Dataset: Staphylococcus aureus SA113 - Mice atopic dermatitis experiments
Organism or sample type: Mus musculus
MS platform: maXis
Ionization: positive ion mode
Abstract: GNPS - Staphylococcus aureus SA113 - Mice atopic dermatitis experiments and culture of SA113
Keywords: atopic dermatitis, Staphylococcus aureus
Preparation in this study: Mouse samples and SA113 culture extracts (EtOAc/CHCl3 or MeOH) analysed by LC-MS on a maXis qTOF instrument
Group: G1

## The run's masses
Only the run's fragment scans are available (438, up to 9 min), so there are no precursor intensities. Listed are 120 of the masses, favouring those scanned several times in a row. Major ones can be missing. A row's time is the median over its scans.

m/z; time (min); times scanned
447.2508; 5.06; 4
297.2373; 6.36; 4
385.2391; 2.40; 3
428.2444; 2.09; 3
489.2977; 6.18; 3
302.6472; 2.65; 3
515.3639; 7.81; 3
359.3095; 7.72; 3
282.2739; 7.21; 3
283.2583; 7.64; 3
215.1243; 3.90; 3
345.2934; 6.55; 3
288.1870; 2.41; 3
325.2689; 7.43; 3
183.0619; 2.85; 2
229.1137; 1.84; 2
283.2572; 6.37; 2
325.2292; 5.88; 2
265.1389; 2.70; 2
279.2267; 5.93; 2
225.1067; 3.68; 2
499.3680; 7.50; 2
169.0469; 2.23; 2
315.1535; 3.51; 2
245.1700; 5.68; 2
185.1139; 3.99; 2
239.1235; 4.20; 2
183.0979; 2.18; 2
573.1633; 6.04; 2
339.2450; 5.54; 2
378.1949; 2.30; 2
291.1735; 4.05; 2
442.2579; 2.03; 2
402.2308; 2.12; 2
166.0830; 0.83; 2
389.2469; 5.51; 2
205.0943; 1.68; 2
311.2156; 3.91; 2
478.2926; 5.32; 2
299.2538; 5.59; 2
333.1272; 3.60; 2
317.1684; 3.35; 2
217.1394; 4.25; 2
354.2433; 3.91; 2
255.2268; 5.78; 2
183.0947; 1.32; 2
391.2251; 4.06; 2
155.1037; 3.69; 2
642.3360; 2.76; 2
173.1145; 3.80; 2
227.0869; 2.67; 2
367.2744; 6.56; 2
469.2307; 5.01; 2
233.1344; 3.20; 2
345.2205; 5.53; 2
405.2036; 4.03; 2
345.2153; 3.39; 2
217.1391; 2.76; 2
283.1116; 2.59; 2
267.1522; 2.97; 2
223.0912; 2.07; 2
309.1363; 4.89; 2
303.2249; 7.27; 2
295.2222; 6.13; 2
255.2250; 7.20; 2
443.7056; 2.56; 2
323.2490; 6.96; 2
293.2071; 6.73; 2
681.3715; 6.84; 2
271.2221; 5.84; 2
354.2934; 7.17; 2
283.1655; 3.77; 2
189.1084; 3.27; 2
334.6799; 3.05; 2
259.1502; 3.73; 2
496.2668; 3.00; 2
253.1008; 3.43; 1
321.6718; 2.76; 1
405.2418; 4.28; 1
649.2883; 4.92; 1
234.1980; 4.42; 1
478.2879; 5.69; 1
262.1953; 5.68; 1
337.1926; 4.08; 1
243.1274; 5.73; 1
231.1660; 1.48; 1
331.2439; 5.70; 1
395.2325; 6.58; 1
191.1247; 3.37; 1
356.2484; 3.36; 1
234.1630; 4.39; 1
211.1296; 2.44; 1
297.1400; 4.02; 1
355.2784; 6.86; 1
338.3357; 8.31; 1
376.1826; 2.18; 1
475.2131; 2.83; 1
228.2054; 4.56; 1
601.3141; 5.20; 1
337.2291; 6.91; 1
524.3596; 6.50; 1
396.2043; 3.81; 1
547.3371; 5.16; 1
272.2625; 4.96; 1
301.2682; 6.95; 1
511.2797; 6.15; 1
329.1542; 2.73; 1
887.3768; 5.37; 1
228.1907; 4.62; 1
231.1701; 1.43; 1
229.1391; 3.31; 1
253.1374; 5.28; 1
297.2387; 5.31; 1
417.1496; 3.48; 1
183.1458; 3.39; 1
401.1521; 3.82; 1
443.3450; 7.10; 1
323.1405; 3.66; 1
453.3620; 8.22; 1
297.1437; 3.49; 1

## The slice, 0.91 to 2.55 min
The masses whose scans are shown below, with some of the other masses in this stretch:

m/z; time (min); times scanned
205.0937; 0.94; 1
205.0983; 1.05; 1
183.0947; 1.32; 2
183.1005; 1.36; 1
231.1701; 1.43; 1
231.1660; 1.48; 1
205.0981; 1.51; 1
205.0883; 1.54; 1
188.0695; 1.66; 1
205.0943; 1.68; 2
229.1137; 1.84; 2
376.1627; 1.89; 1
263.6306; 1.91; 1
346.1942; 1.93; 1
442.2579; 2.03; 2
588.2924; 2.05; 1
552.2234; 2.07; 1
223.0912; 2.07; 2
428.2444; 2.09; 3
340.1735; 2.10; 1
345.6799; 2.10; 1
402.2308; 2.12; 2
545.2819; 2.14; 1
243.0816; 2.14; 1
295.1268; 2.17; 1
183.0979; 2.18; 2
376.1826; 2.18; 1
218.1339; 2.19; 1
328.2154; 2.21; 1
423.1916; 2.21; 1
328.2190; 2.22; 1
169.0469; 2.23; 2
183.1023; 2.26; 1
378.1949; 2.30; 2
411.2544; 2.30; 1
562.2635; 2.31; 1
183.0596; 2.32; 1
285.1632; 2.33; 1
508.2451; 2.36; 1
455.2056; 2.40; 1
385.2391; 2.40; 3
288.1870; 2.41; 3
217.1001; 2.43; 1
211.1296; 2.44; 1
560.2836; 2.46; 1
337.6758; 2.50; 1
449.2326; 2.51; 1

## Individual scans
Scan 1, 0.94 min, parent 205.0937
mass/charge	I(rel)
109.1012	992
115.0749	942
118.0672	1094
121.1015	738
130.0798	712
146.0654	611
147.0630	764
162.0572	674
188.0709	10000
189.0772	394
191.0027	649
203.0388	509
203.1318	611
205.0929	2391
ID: Ion formula probably C11H13N2O2+. A better scan would help confirm this.
Assigned peaks: m/z 109.1012 C8H13+; m/z 121.1015 C9H13+; m/z 188.0709 C11H10NO2+
Ranked candidates for C11H12N2O2 [M+H]+: Tryptophan, NC(Cc1c[nH]c2ccccc12)C(=O)O: 0.35; none of these: 0.65

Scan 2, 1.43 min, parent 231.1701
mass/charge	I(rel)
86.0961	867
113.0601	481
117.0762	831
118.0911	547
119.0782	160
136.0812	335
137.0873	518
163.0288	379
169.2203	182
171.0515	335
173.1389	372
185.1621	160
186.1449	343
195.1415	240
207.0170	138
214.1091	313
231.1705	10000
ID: The ion is C11H23N2O3+. A better scan would help confirm this.

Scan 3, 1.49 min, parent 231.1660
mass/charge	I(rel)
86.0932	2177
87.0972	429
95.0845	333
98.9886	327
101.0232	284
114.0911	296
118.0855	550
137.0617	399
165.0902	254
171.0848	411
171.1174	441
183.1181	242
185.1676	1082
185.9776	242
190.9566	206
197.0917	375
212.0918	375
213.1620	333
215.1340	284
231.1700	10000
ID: Ion formula probably C11H23N2O3+. A better scan would help confirm this.

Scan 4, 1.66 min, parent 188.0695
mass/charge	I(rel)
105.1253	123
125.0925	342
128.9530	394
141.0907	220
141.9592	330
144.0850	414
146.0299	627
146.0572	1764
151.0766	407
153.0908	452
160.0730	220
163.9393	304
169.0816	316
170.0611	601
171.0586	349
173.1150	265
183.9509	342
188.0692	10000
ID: Ion formula probably C11H10NO2+.

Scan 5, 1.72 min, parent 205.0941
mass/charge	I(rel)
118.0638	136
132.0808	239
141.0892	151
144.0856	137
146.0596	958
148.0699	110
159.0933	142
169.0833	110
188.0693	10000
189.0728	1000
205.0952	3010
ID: Likely Tryptophan, NC(Cc1c[nH]c2ccccc12)C(=O)O (C11H12N2O2, [M+H]+). Likely class: Indoles and derivatives.
Assigned peaks: m/z 146.0596 C9H8NO+; m/z 188.0693 C11H10NO2+
Ranked candidates for C11H12N2O2 [M+H]+: Tryptophan, NC(Cc1c[nH]c2ccccc12)C(=O)O: 0.82; none of these: 0.18

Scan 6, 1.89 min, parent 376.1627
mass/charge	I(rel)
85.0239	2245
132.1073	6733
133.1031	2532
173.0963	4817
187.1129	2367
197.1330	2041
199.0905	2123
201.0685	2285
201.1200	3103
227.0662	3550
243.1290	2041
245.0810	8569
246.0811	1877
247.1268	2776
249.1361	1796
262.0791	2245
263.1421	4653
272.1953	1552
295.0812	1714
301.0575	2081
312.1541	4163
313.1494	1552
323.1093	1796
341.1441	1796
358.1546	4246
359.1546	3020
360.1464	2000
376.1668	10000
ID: Precursor loses H2O to 358.1546. Formula: undetermined. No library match.

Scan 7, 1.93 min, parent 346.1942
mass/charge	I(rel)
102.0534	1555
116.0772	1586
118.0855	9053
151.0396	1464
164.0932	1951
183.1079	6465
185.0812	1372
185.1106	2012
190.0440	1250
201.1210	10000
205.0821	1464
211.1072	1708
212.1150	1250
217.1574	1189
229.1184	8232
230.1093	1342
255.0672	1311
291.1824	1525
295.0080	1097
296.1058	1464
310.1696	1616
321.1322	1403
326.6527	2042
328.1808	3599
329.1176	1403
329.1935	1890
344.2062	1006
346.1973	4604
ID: Ion formula probably C15H28N3O6+.

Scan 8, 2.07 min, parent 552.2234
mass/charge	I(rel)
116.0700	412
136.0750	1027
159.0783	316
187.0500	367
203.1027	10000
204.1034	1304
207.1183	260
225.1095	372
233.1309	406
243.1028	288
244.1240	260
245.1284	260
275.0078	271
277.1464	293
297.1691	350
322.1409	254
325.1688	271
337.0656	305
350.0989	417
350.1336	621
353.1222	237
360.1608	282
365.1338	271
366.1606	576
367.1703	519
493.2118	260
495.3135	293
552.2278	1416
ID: C24H34N5O10+; most likely C24H33N5O10 as [M+H]+. No structure assigned. Likely class: Polypeptides. A better scan would help confirm this.
Assigned peaks: m/z 116.0700 C5H10NO2+; m/z 136.0750 C8H10NO+; m/z 203.1027 C8H15N2O4+; m/z 350.0989 C15H16N3O7+; m/z 366.1606 C12H24N5O8+; m/z 367.1703 C14H27N2O9+; m/z 552.2278 C24H34N5O10+ precursor
Ranked candidates for C24H33N5O10 [M+H]+: CC(NC(=O)C(N)CC(=O)O)C(=O)NC(Cc1ccc(O)cc1)C(=O)N1CCCC1C(=O)NC(CO)C(=O)O: 0.44; none of these: 0.56

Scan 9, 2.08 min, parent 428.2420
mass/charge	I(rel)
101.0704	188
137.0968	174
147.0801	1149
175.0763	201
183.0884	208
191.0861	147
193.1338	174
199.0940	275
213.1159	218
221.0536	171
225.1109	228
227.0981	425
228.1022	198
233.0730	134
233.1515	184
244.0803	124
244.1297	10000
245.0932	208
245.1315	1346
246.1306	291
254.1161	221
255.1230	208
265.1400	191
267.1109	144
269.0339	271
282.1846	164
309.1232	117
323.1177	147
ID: C19H34N5O6+; most likely C19H33N5O6 as [M+H]+. No structure assigned. Likely class: Polypeptides.
Assigned peaks: m/z 147.0801 C10H11O+; m/z 227.0981 C5H15N4O6+; m/z 244.1297 C10H18N3O4+
Ranked candidates for C19H33N5O6 [M+H]+: CCC(C)C(NC(=O)C(C)N)C(=O)N1CCCC1C(=O)NC(CCC(N)=O)C(=O)O (in silico): 0.14; CC(C)CC(NC(=O)C(C)N)C(=O)N1CCCC1C(=O)NC(CCC(N)=O)C(=O)O (in silico): 0.09; none of these: 0.77

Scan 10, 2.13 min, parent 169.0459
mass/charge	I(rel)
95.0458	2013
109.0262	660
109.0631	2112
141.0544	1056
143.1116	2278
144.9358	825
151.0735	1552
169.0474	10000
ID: Ion formula probably C6H10NaO4+.

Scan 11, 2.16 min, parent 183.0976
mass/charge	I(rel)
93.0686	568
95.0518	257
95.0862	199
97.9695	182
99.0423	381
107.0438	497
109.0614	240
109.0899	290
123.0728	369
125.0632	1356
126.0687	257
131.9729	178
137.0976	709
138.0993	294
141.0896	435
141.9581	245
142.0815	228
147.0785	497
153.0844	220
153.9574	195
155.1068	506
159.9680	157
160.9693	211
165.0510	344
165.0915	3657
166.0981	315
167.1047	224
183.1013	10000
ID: Precursor loses 2 H2O to 147.0785, C2H2O to 141.0896. By mass alone: 95.0862 C7H11+. Formula: undetermined. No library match.

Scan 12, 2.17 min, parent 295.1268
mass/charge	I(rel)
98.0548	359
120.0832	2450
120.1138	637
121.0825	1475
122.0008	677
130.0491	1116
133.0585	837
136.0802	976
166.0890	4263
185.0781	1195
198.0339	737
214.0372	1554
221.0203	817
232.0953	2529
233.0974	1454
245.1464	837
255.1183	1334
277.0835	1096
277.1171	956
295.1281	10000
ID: C14H19N2O5+; most likely C14H18N2O5 as [M+H]+. No structure assigned.

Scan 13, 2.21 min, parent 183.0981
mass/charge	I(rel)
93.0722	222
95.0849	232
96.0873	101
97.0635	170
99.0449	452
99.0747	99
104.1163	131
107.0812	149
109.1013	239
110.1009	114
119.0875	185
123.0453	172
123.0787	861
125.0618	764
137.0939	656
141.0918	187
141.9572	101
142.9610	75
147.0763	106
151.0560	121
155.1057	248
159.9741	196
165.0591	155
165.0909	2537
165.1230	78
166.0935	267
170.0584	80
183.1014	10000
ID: Ion formula probably C10H15O3+.
Assigned peaks: m/z 95.0849 C7H11+; m/z 97.0635 C6H9O+; m/z 99.0449 C5H7O2+; m/z 109.1013 C8H13+; m/z 119.0875 C9H11+; m/z 123.0453 C7H7O2+; m/z 141.0918 C8H13O2+; m/z 155.1057 C9H15O2+; m/z 165.0909 C10H13O2+; m/z 183.1014 C10H15O3+ precursor

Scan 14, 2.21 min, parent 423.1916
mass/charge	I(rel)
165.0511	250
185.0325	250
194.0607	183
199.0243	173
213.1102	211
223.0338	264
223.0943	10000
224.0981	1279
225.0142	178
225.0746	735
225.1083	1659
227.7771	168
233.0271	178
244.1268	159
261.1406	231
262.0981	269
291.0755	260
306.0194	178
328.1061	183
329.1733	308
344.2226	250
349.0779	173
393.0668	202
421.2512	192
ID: Ion formula probably C20H32NaO8+.
Assigned peaks: m/z 223.0943 C10H16NaO4+; m/z 225.1083 C10H18NaO4+

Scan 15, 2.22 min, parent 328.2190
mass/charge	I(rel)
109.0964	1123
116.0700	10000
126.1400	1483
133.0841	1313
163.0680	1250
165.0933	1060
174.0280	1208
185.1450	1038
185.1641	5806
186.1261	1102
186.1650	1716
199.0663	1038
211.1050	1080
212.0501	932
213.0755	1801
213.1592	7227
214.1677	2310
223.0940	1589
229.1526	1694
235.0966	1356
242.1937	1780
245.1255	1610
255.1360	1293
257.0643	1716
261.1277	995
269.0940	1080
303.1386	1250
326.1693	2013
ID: C16H30N3O4+; most likely C16H29N3O4 as [M+H]+. No structure assigned. Likely class: Carboxylic acids and derivatives. A better scan would help confirm this.
Assigned peaks: m/z 116.0700 C5H10NO2+; m/z 185.1641 C10H21N2O+; m/z 213.1592 C11H21N2O2+; m/z 255.1360 C12H19N2O4+
Ranked candidates for C16H29N3O4 [M+H]+: Val-Leu-Pro, CC(C)CC(NC(=O)C(N)C(C)C)C(=O)N1CCCC1C(=O)O: 0.23; Val-Ile-Pro, CCC(C)C(NC(=O)C(N)C(C)C)C(=O)N1CCCC1C(=O)O: 0.12; Ile-Val-Pro, CCC(C)C(N)C(=O)NC(C(=O)N1CCCC1C(=O)O)C(C)C: 0.05; Leu-Val-Pro, CC(C)CC(N)C(=O)NC(C(=O)N1CCCC1C(=O)O)C(C)C: 0.04; none of these: 0.56

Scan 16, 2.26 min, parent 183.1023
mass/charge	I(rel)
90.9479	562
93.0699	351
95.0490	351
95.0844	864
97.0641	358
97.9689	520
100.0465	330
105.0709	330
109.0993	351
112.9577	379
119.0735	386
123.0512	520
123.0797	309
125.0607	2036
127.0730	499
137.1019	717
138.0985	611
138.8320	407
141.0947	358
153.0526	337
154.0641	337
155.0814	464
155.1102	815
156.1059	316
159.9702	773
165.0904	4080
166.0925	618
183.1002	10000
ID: C10H15O3+; most likely C10H14O3 as [M+H]+. No structure assigned. A better scan would help confirm this.
Assigned peaks: m/z 93.0699 C7H9+; m/z 95.0490 C6H7O+; m/z 95.0844 C7H11+; m/z 97.0641 C6H9O+; m/z 105.0709 C8H9+; m/z 123.0797 C8H11O+; m/z 125.0607 C7H9O2+; m/z 165.0904 C10H13O2+; m/z 183.1002 C10H15O3+ precursor

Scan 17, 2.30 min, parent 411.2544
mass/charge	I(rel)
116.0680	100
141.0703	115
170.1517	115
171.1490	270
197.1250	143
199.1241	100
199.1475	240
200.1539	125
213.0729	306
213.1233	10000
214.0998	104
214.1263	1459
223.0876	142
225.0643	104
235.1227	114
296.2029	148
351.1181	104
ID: Likely CC(C)C(N)C(=O)NC(C(=O)N1CCCC1C(=O)N1CCCC1C(=O)O)C(C)C or a close isomer (C20H34N4O5, [M+H]+). Likely class: Polypeptides.
Assigned peaks: m/z 213.1233 C10H17N2O3+

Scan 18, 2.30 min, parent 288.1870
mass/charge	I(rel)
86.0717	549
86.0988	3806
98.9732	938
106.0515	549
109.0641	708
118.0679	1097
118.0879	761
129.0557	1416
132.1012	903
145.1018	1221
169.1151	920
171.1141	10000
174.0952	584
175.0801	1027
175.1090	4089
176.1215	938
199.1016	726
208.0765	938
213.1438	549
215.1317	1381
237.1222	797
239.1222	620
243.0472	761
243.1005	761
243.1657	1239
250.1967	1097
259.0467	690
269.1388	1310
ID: Formula: undetermined. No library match.

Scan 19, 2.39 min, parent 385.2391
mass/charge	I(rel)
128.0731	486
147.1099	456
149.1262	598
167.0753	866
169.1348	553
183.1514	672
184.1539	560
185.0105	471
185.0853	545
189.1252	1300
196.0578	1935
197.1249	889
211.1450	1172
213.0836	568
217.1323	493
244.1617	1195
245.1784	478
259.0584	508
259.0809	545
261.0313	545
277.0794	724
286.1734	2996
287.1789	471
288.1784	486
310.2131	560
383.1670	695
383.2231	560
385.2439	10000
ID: Ion formula probably C18H33N4O5+. A better scan would help confirm this.

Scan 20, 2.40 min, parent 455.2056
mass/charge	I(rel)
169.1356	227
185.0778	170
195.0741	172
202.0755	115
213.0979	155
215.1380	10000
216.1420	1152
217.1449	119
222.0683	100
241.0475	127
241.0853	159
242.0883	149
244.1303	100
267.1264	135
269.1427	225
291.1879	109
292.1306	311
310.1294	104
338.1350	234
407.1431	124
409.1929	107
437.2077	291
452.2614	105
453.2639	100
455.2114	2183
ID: The ion is C20H31N4O8+.
Assigned peaks: m/z 215.1380 C10H19N2O3+; m/z 455.2114 C20H31N4O8+ precursor
Ranked candidates for C20H32N4O9 [M+H-H2O]+: CC(C)C(NC(=O)C1CCCN1C(=O)C(CCC(=O)O)NC(=O)C(N)CCC(=O)O)C(=O)O (in silico): 0.21; none of these: 0.79

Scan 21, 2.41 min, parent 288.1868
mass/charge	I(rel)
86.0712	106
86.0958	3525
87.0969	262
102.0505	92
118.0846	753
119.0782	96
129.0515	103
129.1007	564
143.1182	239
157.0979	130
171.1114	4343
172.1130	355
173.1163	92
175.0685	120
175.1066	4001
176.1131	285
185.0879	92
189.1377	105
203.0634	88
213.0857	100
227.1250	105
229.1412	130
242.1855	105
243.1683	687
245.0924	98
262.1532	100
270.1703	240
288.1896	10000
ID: Precursor loses CH3NO to 243.1683. By mass alone: 86.0958 C5H12N+. Commonly read as 86.0958 (leucine or isoleucine immonium), though other structures fit. Formula: undetermined. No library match.

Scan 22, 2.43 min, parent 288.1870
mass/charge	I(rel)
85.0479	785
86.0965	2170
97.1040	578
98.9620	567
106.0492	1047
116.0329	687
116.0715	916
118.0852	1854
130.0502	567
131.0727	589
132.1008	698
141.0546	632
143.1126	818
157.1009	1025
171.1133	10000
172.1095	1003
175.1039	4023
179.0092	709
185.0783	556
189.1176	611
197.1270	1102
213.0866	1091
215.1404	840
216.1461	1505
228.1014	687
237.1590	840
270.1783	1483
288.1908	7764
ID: Precursor loses H2O to 270.1783, C3H9NO2 to 197.1270. By mass alone: 118.0852 C5H12NO2+, 106.0492 C3H8NO3+, 86.0965 C5H12N+. Commonly read as 86.0965 (leucine or isoleucine immonium), though other structures fit. Formula: undetermined. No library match.

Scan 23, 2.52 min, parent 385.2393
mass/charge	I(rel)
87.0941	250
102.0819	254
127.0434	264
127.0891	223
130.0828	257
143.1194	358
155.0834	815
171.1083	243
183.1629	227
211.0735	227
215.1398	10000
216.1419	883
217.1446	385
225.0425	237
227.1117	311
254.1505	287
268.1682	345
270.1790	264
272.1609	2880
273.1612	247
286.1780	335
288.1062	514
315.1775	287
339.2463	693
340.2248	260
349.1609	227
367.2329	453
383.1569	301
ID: C18H33N4O5+; most likely C18H32N4O5 as [M+H]+. No structure assigned. Likely class: Polypeptides.
Assigned peaks: m/z 155.0834 C7H11N2O2+; m/z 215.1398 C10H19N2O3+; m/z 272.1609 C12H22N3O4+; m/z 367.2329 C18H31N4O4+
Ranked candidates for C18H32N4O5 [M+H]+: CCC(C)C(N)C(=O)NCC(=O)N1CCCC1C(=O)NC(C(=O)O)C(C)C (in silico): 0.07; CC(C)CC(N)C(=O)NCC(=O)N1CCCC1C(=O)NC(C(=O)O)C(C)C (in silico): 0.06; none of these: 0.87

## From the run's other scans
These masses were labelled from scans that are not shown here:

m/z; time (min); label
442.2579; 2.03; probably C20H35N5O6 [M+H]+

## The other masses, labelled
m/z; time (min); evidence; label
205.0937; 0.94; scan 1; tentatively C11H13N2O2+
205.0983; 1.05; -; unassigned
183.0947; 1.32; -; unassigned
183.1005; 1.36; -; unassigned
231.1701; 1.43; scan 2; probably C11H23N2O3+
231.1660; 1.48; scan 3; tentatively C11H23N2O3+
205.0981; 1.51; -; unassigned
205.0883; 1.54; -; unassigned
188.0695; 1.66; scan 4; tentatively C11H10NO2+
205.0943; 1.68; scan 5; likely Tryptophan, C11H12N2O2 [M+H]+
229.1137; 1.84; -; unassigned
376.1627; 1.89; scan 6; unassigned
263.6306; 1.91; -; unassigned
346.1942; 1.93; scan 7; tentatively C15H28N3O6+
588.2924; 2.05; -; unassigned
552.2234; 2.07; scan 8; probably C24H33N5O10 [M+H]+
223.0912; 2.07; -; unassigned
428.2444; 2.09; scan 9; probably C19H33N5O6 [M+H]+
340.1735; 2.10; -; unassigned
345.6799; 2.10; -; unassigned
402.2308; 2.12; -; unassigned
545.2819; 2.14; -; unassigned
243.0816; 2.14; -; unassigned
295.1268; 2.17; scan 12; probably C14H18N2O5 [M+H]+
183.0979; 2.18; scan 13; tentatively C10H15O3+
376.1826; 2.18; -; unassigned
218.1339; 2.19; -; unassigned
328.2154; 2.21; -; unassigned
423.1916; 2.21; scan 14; tentatively C20H32NaO8+
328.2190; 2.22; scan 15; probably C16H29N3O4 [M+H]+
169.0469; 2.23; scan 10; tentatively C6H10NaO4+
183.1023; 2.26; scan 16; probably C10H14O3 [M+H]+
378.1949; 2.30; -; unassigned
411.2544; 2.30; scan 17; likely CC(C)C(N)C(=O)NC(C(=O)N1CCCC1C(=O)N1CCCC1C(=O)O)C(C)C or an isomer, C20H34N4O5 [M+H]+
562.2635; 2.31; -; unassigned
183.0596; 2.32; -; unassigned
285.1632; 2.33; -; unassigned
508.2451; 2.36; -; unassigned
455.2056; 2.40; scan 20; C20H31N4O8+
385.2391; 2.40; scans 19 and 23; probably C18H32N4O5 [M+H]+
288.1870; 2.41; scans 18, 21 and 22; unassigned
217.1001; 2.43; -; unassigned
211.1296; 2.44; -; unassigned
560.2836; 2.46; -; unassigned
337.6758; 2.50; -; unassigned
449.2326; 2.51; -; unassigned